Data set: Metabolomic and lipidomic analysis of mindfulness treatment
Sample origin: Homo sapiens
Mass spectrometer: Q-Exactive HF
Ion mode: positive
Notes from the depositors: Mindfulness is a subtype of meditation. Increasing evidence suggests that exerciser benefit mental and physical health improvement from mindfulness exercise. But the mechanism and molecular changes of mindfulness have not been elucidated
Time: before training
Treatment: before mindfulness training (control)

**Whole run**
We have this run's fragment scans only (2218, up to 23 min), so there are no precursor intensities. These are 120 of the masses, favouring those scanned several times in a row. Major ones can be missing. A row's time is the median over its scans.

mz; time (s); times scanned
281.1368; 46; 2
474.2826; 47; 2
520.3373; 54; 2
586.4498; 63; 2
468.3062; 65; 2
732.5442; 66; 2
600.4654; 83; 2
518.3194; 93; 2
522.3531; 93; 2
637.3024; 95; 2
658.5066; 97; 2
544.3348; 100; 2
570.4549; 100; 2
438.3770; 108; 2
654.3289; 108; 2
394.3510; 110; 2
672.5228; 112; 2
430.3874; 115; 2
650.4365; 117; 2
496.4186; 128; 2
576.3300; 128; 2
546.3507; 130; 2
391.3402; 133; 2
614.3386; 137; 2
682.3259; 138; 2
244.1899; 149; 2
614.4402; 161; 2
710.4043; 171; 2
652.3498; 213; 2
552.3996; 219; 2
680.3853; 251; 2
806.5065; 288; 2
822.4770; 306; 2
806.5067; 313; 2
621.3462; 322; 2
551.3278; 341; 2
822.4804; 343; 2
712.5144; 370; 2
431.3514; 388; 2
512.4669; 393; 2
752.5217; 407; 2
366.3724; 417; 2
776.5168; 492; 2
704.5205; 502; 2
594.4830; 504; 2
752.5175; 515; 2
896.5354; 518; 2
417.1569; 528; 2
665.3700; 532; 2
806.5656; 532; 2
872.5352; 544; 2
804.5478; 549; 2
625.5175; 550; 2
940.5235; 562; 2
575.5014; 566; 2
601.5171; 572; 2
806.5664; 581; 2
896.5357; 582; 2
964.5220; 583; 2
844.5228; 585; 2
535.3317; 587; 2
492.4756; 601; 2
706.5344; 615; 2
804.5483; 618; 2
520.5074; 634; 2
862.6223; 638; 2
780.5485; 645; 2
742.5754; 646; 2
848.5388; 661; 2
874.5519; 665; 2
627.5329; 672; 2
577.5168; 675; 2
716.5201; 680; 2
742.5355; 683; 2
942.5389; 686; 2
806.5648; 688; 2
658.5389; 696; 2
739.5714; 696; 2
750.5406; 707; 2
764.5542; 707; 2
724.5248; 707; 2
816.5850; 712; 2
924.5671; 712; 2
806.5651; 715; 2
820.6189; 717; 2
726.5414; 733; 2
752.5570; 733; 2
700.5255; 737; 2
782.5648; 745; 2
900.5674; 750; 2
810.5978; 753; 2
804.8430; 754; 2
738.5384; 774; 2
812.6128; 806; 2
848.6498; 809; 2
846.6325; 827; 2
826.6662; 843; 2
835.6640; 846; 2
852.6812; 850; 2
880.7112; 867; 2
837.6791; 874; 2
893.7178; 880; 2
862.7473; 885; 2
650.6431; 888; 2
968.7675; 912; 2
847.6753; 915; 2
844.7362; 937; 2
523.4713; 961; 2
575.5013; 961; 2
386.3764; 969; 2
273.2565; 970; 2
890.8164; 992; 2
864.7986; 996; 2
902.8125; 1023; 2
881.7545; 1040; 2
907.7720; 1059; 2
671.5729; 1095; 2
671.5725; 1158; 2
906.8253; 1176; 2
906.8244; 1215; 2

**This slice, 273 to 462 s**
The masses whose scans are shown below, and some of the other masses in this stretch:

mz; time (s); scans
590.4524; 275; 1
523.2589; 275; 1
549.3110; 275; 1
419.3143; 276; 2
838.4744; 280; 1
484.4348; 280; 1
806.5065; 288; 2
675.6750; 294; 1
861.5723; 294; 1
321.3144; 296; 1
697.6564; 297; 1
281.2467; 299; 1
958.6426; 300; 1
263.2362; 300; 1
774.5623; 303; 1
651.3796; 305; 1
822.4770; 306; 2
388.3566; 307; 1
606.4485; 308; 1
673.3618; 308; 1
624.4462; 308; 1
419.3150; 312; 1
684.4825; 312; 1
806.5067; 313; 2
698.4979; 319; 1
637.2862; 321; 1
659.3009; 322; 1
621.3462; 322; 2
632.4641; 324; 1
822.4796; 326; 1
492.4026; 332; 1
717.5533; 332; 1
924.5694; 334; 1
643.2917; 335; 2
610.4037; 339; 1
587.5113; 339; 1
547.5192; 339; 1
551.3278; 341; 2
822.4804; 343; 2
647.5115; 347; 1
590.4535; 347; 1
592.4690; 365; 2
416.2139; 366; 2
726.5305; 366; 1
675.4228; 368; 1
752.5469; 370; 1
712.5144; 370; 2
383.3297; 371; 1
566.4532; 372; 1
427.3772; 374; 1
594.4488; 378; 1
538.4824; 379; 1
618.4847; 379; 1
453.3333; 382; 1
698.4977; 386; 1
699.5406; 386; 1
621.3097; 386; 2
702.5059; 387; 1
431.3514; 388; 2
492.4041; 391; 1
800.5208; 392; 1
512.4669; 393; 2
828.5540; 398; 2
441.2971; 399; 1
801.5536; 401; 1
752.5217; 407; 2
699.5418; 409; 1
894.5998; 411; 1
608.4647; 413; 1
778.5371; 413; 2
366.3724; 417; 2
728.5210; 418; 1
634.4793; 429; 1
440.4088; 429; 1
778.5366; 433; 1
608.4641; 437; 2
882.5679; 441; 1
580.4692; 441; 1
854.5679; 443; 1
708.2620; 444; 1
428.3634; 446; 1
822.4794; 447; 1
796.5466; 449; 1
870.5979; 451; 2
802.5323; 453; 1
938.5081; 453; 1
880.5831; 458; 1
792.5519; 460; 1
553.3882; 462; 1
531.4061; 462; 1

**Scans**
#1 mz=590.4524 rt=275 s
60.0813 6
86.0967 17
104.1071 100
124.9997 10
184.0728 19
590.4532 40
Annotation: The ion is C32H65NO6P+. Confidence 0.98. Likely class: Glycerophospholipids.
Annotated peaks:
  m/z 590.4532 C32H65NO6P+ (precursor)
  m/z 184.0728 C5H15NO4P+
  m/z 124.9997 C2H6O4P+
  m/z 104.1071 C5H14NO+
  m/z 86.0967 C5H12N+
  m/z 60.0813 C3H10N+

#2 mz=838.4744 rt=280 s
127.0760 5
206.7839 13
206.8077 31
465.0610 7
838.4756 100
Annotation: Best ion formula, uncertain: C48H69KN3O7+. This ion alone may not settle the call.

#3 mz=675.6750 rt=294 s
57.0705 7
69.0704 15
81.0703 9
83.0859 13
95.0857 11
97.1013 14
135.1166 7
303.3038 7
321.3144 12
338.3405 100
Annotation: The ion is C44H87N2O2+. Confidence 0.99. Likely class: Fatty Acyls.
Annotated peaks:
  m/z 338.3405 C22H44NO+
  m/z 321.3144 C22H41O+
  m/z 303.3038 C22H39+
  m/z 135.1166 C10H15+
  m/z 97.1013 C7H13+
  m/z 95.0857 C7H11+
  m/z 83.0859 C6H11+
  m/z 81.0703 C6H9+
  m/z 69.0704 C5H9+
  m/z 57.0705 C4H9+

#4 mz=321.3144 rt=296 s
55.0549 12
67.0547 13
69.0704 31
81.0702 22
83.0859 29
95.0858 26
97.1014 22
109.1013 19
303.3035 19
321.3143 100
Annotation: The ion is C22H41O+. May be an in-source fragment. Confidence 1.00.
Annotated peaks:
  m/z 321.3143 C22H41O+ (precursor)
  m/z 109.1013 C8H13+
  m/z 97.1014 C7H13+
  m/z 95.0858 C7H11+
  m/z 83.0859 C6H11+
  m/z 81.0702 C6H9+
  m/z 69.0704 C5H9+
  m/z 67.0547 C5H7+
  m/z 55.0549 C4H7+

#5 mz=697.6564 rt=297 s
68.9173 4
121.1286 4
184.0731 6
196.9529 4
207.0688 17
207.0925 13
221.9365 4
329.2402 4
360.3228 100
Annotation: The ion is C44H86N2NaO2+. This ion alone may not settle the call. Confidence 0.97.
Annotated peaks:
  m/z 360.3228 C22H43NNaO+

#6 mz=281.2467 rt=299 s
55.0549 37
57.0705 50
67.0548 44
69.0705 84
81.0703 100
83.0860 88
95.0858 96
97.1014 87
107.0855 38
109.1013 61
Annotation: The ion is C18H33O2+. Confidence 1.00. Likely class: Fatty Acyls.
Annotated peaks:
  m/z 109.1013 C8H13+
  m/z 107.0855 C8H11+
  m/z 97.1014 C7H13+
  m/z 95.0858 C7H11+
  m/z 83.0860 C6H11+
  m/z 81.0703 C6H9+
  m/z 69.0705 C5H9+
  m/z 67.0548 C5H7+
  m/z 57.0705 C4H9+
  m/z 55.0549 C4H7+

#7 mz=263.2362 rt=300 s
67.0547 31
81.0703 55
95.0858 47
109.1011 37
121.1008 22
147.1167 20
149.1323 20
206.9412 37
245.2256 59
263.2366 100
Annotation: The ion is C18H31O+. Confidence 1.00.
Annotated peaks:
  m/z 263.2366 C18H31O+ (precursor)
  m/z 245.2256 C18H29+ (H2O lost)
  m/z 149.1323 C11H17+
  m/z 147.1167 C11H15+
  m/z 121.1008 C9H13+
  m/z 109.1011 C8H13+
  m/z 95.0858 C7H11+
  m/z 81.0703 C6H9+
  m/z 67.0547 C5H7+

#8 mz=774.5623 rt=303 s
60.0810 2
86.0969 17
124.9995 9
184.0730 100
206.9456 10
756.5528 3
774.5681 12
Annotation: The ion is C42H81NO9P+. Confidence 0.95.
Annotated peaks:
  m/z 774.5681 C42H81NO9P+ (precursor)
  m/z 184.0730 C5H15NO4P+
  m/z 124.9995 C2H6O4P+
  m/z 86.0969 C5H12N+

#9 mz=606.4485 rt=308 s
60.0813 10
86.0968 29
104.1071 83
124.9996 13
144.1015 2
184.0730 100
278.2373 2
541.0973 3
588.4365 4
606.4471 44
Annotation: Level 3: LPC 24:1 | C32H64NO7P | [M+H]+. Double-bond position and branching are not determined.
Annotated peaks:
  m/z 606.4471 C32H65NO7P+ (precursor)
  m/z 184.0730 C5H15NO4P+
  m/z 124.9996 C2H6O4P+
  m/z 104.1071 C5H14NO+
  m/z 86.0968 C5H12N+
  m/z 60.0813 C3H10N+

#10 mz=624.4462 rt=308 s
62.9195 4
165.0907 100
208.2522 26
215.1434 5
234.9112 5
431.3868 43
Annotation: Best ion formula, uncertain: C35H62NO8+. Confidence 0.72.
Annotated peaks:
  m/z 215.1434 C15H19O+
  m/z 165.0907 C10H13O2+

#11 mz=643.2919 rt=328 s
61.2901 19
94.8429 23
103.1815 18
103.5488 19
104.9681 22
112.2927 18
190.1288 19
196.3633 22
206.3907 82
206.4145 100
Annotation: The ion is C33H50NaO7P2+. This ion alone may not settle the call.

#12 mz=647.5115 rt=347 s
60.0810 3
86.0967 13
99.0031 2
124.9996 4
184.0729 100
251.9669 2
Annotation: SM 30:1;O2, C35H71N2O6P, [M+H]+; sphingomyelin by its class-specific fragments. Sum composition; the individual chains are not resolved.
Annotated peaks:
  m/z 184.0729 C5H15NO4P+
  m/z 124.9996 C2H6O4P+
  m/z 86.0967 C5H12N+

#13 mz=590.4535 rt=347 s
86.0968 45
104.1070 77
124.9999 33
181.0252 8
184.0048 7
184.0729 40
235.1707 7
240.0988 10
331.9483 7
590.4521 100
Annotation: The ion is C32H65NO6P+. Confidence 0.98.
Annotated peaks:
  m/z 590.4521 C32H65NO6P+ (precursor)
  m/z 240.0988 C8H19NO5P+
  m/z 184.0729 C5H15NO4P+
  m/z 181.0252 C5H10O5P+
  m/z 124.9999 C2H6O4P+
  m/z 104.1070 C5H14NO+
  m/z 86.0968 C5H12N+

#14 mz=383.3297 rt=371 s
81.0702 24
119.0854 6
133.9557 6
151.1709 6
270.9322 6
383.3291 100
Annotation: The ion is C27H43O+. Confidence 0.91.
Chance of each structure:
  CC(C)CCCC(C)C1CCC2C3C=CC4(OO)CC(O)CCC4(C)C3CCC12C as [M+H-2H2O]+ (11%)
  CCC(C=CC(C)C1CCC2C1CCC1C3CCC(=O)C=C3CCC12)C(C)C as [M+H]+ (8%)
  CC(C)CCCC(C)C1CCC2C3C(O)C4OC45CC(O)CCC5(C)C3CCC12C as [M+H-2H2O]+ (6%)
  CC(C)CCCC(C)C1CCC2C3CC(=O)C4=CC=CCC4(C)C3CCC12C as [M+H]+ (4%)
  something else (71%)
Annotated peaks:
  m/z 383.3291 C27H43O+ (precursor)
  m/z 119.0854 C9H11+
  m/z 81.0702 C6H9+

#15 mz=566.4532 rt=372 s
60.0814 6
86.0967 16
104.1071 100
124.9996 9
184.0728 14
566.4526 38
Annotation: The ion is C30H65NO6P+. Confidence 1.00. Likely class: Glycerophospholipids.
Annotated peaks:
  m/z 566.4526 C30H65NO6P+ (precursor)
  m/z 184.0728 C5H15NO4P+
  m/z 124.9996 C2H6O4P+
  m/z 104.1071 C5H14NO+
  m/z 86.0967 C5H12N+
  m/z 60.0814 C3H10N+

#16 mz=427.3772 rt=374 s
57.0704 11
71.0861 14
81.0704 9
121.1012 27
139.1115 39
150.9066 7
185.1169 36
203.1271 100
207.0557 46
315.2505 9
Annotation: Ion C26H51O4+, likely [M+H]+ of C26H50O4; structure open. Confidence 0.96. Likely class: Fatty Acyls.
Annotated peaks:
  m/z 203.1271 C10H19O4+
  m/z 185.1169 C10H17O3+
  m/z 139.1115 C9H15O+
  m/z 121.1012 C9H13+
  m/z 81.0704 C6H9+
  m/z 71.0861 C5H11+
  m/z 57.0704 C4H9+

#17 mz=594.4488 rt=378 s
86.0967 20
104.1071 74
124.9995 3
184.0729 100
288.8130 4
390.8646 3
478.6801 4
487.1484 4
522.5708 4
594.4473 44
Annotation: Fragments are those of a lysophosphatidylcholine. Mass fits LPC 23:0, C31H64NO7P, as [M+H]+. Branching and the place of the chain on the backbone are not determined.
Annotated peaks:
  m/z 594.4473 C31H65NO7P+ (precursor)
  m/z 184.0729 C5H15NO4P+
  m/z 104.1071 C5H14NO+
  m/z 86.0967 C5H12N+

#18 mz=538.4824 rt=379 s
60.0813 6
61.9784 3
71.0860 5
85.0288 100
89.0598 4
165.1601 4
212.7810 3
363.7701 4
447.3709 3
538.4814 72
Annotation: The ion is C33H64NO4+. Confidence 0.98.
Annotated peaks:
  m/z 538.4814 C33H64NO4+ (precursor)
  m/z 85.0288 C4H5O2+
  m/z 71.0860 C5H11+
  m/z 60.0813 C3H10N+

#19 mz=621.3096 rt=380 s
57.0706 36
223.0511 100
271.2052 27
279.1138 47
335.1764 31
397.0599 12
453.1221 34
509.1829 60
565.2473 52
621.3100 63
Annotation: Ion C33H51O7P2+, likely [M+H]+ of C33H50O7P2; structure open. Confidence 0.95.
Annotated peaks:
  m/z 621.3100 C33H51O7P2+ (precursor)
  m/z 565.2473 C29H43O7P2+ (C4H8 lost)
  m/z 453.1221 C21H27O7P2+
  m/z 397.0599 C17H19O7P2+
  m/z 279.1138 C15H20O3P+
  m/z 271.2052 C19H27O+
  m/z 223.0511 C11H12O3P+
  m/z 57.0706 C4H9+

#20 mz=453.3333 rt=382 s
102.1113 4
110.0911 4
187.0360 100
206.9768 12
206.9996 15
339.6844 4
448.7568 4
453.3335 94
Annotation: Ion C28H46NaO3+, likely [M+Na]+ of C28H46O3; structure open. This ion alone may not settle the call. Confidence 0.71.
Annotated peaks:
  m/z 453.3335 C28H46NaO3+ (precursor)
  m/z 187.0360 C9H8NaO3+

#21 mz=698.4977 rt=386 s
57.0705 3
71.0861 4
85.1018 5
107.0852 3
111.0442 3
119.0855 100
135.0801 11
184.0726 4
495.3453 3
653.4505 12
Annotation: Tentative formulas, best first: C42H68NO7+, score 0.69. Top candidate: [M+H]+ of C42H67NO7. If C42H68NO7+: peaks explained: 135.0801 C9H11O+, 119.0855 C9H11+, 85.1018 C6H13+.

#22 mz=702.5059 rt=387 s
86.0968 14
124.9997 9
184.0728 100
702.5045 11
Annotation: Level 3: PC 30:2 | C38H72NO8P | [M+H]+. Only the total of carbons and double bonds is known.
Annotated peaks:
  m/z 702.5045 C38H73NO8P+ (precursor)
  m/z 184.0728 C5H15NO4P+
  m/z 124.9997 C2H6O4P+
  m/z 86.0968 C5H12N+

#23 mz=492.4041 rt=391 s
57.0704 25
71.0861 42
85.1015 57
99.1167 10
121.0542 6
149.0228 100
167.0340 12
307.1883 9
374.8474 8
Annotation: Ion C30H54NO4+, likely [M+NH4]+ of C30H50O4; structure open. Confidence 0.93.
Chance of each structure for C30H50O4 [M+NH4]+:
  Diundecyl phthalate, CCCCCCCCCCCOC(=O)c1ccccc1C(=O)OCCCCCCCCCCC (15%)
  bis(9-methyldecyl) benzene-1,2-dicarboxylate, CC(C)CCCCCCCCOC(=O)c1ccccc1C(=O)OCCCCCCCCC(C)C (11%)
  1-O-decyl 2-O-dodecyl benzene-1,2-dicarboxylate, CCCCCCCCCCCCOC(=O)c1ccccc1C(=O)OCCCCCCCCCC (4%)
  something else (70%)
Annotated peaks:
  m/z 167.0340 C8H7O4+
  m/z 149.0228 C8H5O3+
  m/z 99.1167 C7H15+
  m/z 85.1015 C6H13+
  m/z 71.0861 C5H11+
  m/z 57.0704 C4H9+

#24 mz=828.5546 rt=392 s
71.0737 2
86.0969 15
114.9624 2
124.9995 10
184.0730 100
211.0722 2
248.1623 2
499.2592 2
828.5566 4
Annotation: Lipid: PC 40:9 (C48H78NO8P, [M+H]+).
Annotated peaks:
  m/z 828.5566 C48H79NO8P+ (precursor)
  m/z 184.0730 C5H15NO4P+
  m/z 124.9995 C2H6O4P+
  m/z 86.0969 C5H12N+

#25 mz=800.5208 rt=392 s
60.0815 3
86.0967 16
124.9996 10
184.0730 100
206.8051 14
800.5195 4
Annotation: Best ion formula, uncertain: C44H76NNaO8P+. Confidence 0.81.
Annotated peaks:
  m/z 800.5195 C44H76NNaO8P+ (precursor)
  m/z 86.0967 C5H12N+

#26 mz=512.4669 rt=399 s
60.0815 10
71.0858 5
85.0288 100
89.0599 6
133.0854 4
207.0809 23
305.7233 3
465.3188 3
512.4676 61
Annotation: The ion is C31H62NO4+. Confidence 1.00. Likely class: Fatty Acyls.
Annotated peaks:
  m/z 512.4676 C31H62NO4+ (precursor)
  m/z 85.0288 C4H5O2+
  m/z 71.0858 C5H11+
  m/z 60.0815 C3H10N+

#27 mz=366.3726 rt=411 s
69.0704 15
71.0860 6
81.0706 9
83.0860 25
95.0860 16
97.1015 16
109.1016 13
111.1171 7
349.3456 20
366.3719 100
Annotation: The ion is C24H48NO+. Confidence 1.00.
Annotated peaks:
  m/z 366.3719 C24H48NO+ (precursor)
  m/z 349.3456 C24H45O+ (NH3 lost)
  m/z 111.1171 C8H15+
  m/z 109.1016 C8H13+
  m/z 97.1015 C7H13+
  m/z 95.0860 C7H11+
  m/z 83.0860 C6H11+
  m/z 81.0706 C6H9+
  m/z 71.0860 C5H11+
  m/z 69.0704 C5H9+

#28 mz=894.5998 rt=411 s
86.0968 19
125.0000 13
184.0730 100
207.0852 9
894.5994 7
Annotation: Level 4: C53H85NO8P+.
Annotated peaks:
  m/z 894.5994 C53H85NO8P+ (precursor)
  m/z 184.0730 C5H15NO4P+
  m/z 125.0000 C2H6O4P+
  m/z 86.0968 C5H12N+

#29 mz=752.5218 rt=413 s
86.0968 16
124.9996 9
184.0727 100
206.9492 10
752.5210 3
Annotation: PC 34:5, C42H74NO8P, [M+H]+; phosphatidylcholine by its class-specific fragments. Only the total of carbons and double bonds is known.
Annotated peaks:
  m/z 752.5210 C42H75NO8P+ (precursor)
  m/z 184.0727 C5H15NO4P+
  m/z 124.9996 C2H6O4P+
  m/z 86.0968 C5H12N+

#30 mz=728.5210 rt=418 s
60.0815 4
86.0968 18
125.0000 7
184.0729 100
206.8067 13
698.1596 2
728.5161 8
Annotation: Fragments are those of a phosphatidylcholine. Mass fits PC 32:3, C40H74NO8P, as [M+H]+.
Annotated peaks:
  m/z 728.5161 C40H75NO8P+ (precursor)
  m/z 184.0729 C5H15NO4P+
  m/z 125.0000 C2H6O4P+
  m/z 86.0968 C5H12N+

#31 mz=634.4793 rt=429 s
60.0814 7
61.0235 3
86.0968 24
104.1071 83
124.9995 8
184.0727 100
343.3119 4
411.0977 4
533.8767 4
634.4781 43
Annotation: Ion C34H69NO7P+, likely [M+H]+ of C34H68NO7P; structure open. Confidence 0.97.
Annotated peaks:
  m/z 634.4781 C34H69NO7P+ (precursor)
  m/z 184.0727 C5H15NO4P+
  m/z 124.9995 C2H6O4P+
  m/z 104.1071 C5H14NO+
  m/z 86.0968 C5H12N+
  m/z 60.0814 C3H10N+

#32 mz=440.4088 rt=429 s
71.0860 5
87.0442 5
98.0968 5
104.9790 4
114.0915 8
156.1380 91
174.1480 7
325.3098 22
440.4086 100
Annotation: Ion C27H54NO3+, likely [M+H]+ of C27H53NO3; structure open. Confidence 0.93.
Annotated peaks:
  m/z 440.4086 C27H54NO3+ (precursor)
  m/z 325.3098 C21H41O2+
  m/z 174.1480 C9H20NO2+
  m/z 156.1380 C9H18NO+
  m/z 114.0915 C6H12NO+
  m/z 98.0968 C6H12N+
  m/z 87.0442 C4H7O2+
  m/z 71.0860 C5H11+

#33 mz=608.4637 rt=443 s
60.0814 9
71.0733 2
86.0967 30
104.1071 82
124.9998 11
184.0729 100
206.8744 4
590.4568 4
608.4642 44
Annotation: Level 3: LPC 24:0 | C32H66NO7P | [M+H]+. Branching and the place of the chain on the backbone are not determined.
Annotated peaks:
  m/z 608.4642 C32H67NO7P+ (precursor)
  m/z 590.4568 C32H65NO6P+ (H2O lost)
  m/z 184.0729 C5H15NO4P+
  m/z 124.9998 C2H6O4P+
  m/z 104.1071 C5H14NO+
  m/z 86.0967 C5H12N+
  m/z 60.0814 C3H10N+

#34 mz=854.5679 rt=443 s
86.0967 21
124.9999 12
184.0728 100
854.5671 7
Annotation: [M+H]+ of PC 42:10, C50H80NO8P (rule-based lipid annotation). Sum composition; the individual chains are not resolved.
Annotated peaks:
  m/z 854.5671 C50H81NO8P+ (precursor)
  m/z 184.0728 C5H15NO4P+
  m/z 124.9999 C2H6O4P+
  m/z 86.0967 C5H12N+

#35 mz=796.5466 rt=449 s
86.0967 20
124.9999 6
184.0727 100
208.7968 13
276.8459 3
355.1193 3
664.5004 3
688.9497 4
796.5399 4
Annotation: Ion C44H79NO9P+, likely [M+H]+ of C44H78NO9P; structure open. Confidence 0.78.
Annotated peaks:
  m/z 184.0727 C5H15NO4P+
  m/z 124.9999 C2H6O4P+
  m/z 86.0967 C5H12N+

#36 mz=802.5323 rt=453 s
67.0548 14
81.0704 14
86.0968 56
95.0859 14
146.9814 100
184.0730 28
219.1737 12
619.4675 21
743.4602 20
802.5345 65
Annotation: The ion is C44H78NNaO8P+. Confidence 0.94.
Annotated peaks:
  m/z 802.5345 C44H78NNaO8P+ (precursor)
  m/z 743.4602 C41H69NaO8P+ (C3H9N lost)
  m/z 219.1737 C15H23O+
  m/z 146.9814 C2H5NaO4P+
  m/z 95.0859 C7H11+
  m/z 86.0968 C5H12N+
  m/z 81.0704 C6H9+
  m/z 67.0548 C5H7+

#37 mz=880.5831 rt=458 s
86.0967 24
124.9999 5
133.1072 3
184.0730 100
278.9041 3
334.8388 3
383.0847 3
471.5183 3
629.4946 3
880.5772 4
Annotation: Level 3: PC 44:11 | C52H82NO8P | [M+H]+. Sum composition; the individual chains are not resolved.
Annotated peaks:
  m/z 880.5772 C52H83NO8P+ (precursor)
  m/z 184.0730 C5H15NO4P+
  m/z 124.9999 C2H6O4P+
  m/z 86.0967 C5H12N+

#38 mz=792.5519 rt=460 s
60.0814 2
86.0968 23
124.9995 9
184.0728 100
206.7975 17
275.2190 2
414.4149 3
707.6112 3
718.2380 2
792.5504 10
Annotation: The ion is C45H79NO8P+. Confidence 0.99.
Annotated peaks:
  m/z 792.5504 C45H79NO8P+ (precursor)
  m/z 184.0728 C5H15NO4P+
  m/z 124.9995 C2H6O4P+
  m/z 86.0968 C5H12N+

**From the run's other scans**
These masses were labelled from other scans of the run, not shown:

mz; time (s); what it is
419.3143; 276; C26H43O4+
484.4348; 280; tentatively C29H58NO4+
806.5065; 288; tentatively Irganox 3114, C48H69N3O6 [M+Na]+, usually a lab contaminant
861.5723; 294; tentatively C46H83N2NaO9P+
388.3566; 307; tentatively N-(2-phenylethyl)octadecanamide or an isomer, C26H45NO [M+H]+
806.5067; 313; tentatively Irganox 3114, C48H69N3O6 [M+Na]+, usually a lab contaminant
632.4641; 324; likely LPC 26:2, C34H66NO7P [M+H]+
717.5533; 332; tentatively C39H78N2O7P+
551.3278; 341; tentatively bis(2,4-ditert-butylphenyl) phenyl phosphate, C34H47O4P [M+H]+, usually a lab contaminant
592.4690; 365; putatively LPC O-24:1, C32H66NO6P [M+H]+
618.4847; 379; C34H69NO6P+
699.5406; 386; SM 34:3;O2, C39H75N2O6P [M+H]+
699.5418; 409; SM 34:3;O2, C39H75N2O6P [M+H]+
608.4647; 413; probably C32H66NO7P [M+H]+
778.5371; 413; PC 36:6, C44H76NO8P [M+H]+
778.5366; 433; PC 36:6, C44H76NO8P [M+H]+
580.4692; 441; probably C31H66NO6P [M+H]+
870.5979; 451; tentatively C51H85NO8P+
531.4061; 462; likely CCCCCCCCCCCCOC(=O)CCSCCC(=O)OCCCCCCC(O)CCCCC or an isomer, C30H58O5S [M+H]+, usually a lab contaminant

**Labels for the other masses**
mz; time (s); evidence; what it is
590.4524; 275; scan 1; C32H65NO6P+
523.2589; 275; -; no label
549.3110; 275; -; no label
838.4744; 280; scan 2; tentatively C48H69KN3O7+
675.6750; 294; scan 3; C44H87N2O2+
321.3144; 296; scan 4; C22H41O+
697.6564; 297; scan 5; probably C44H86N2NaO2+
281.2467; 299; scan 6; C18H33O2+
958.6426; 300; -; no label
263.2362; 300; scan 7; C18H31O+
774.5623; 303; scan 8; C42H81NO9P+
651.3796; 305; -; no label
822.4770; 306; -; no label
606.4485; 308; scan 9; LPC 24:1, C32H64NO7P [M+H]+
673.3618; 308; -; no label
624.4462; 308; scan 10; tentatively C35H62NO8+
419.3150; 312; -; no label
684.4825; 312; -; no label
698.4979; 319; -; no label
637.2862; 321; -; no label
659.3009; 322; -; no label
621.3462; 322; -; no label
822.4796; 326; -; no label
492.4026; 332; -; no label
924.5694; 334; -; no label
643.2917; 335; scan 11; probably C33H50NaO7P2+
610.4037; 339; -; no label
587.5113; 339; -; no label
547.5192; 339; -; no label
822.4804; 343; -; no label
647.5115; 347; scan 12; SM 30:1;O2, C35H71N2O6P [M+H]+
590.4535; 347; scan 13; C32H65NO6P+
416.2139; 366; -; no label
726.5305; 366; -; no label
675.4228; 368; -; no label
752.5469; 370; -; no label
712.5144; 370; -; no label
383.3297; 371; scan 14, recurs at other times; C27H43O+ (perhaps background, or a peak's tail)
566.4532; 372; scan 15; C30H65NO6P+
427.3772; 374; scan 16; probably C26H50O4 [M+H]+
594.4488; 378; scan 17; LPC 23:0, C31H64NO7P [M+H]+
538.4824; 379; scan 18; C33H64NO4+
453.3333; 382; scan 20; probably C28H46O3 [M+Na]+
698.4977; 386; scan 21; no label
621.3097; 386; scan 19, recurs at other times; probably C33H50O7P2 [M+H]+ (perhaps background, or a peak's tail)
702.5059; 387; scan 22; PC 30:2, C38H72NO8P [M+H]+
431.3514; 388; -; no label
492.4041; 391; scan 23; probably C30H50O4 [M+NH4]+
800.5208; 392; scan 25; tentatively C44H76NNaO8P+
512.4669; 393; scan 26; C31H62NO4+
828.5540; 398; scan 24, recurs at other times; PC 40:9, C48H78NO8P [M+H]+ (perhaps background, or a peak's tail)
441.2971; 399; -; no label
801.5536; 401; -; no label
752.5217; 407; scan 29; PC 34:5, C42H74NO8P [M+H]+
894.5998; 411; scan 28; C53H85NO8P+
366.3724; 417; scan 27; C24H48NO+
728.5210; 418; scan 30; PC 32:3, C40H74NO8P [M+H]+
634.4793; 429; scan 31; probably C34H68NO7P [M+H]+
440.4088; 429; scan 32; probably C27H53NO3 [M+H]+
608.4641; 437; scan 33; LPC 24:0, C32H66NO7P [M+H]+
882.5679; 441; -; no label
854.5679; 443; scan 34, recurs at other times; PC 42:10, C50H80NO8P [M+H]+ (perhaps background, or a peak's tail)
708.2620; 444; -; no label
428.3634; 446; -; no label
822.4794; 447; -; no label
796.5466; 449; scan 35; probably C44H78NO9P [M+H]+
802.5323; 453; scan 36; C44H78NNaO8P+
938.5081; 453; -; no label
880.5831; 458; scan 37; PC 44:11, C52H82NO8P [M+H]+
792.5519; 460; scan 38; C45H79NO8P+
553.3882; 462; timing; probably [M+Na]+ of the molecule that gives 531.4061 (likely CCCCCCCCCCCCOC(=O)CCSCCC(=O)OCCCCCCC(O)CCCCC or an isomer), usually a lab contaminant

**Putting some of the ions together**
- At 462 s, 2 masses probably come from one molecule, likely CCCCCCCCCCCCOC(=O)CCSCCC(=O)OCCCCCCC(O)CCCCC or an isomer (C30H58O5S), usually a lab contaminant: 531.4061 [M+H]+ and 553.3882 [M+Na]+.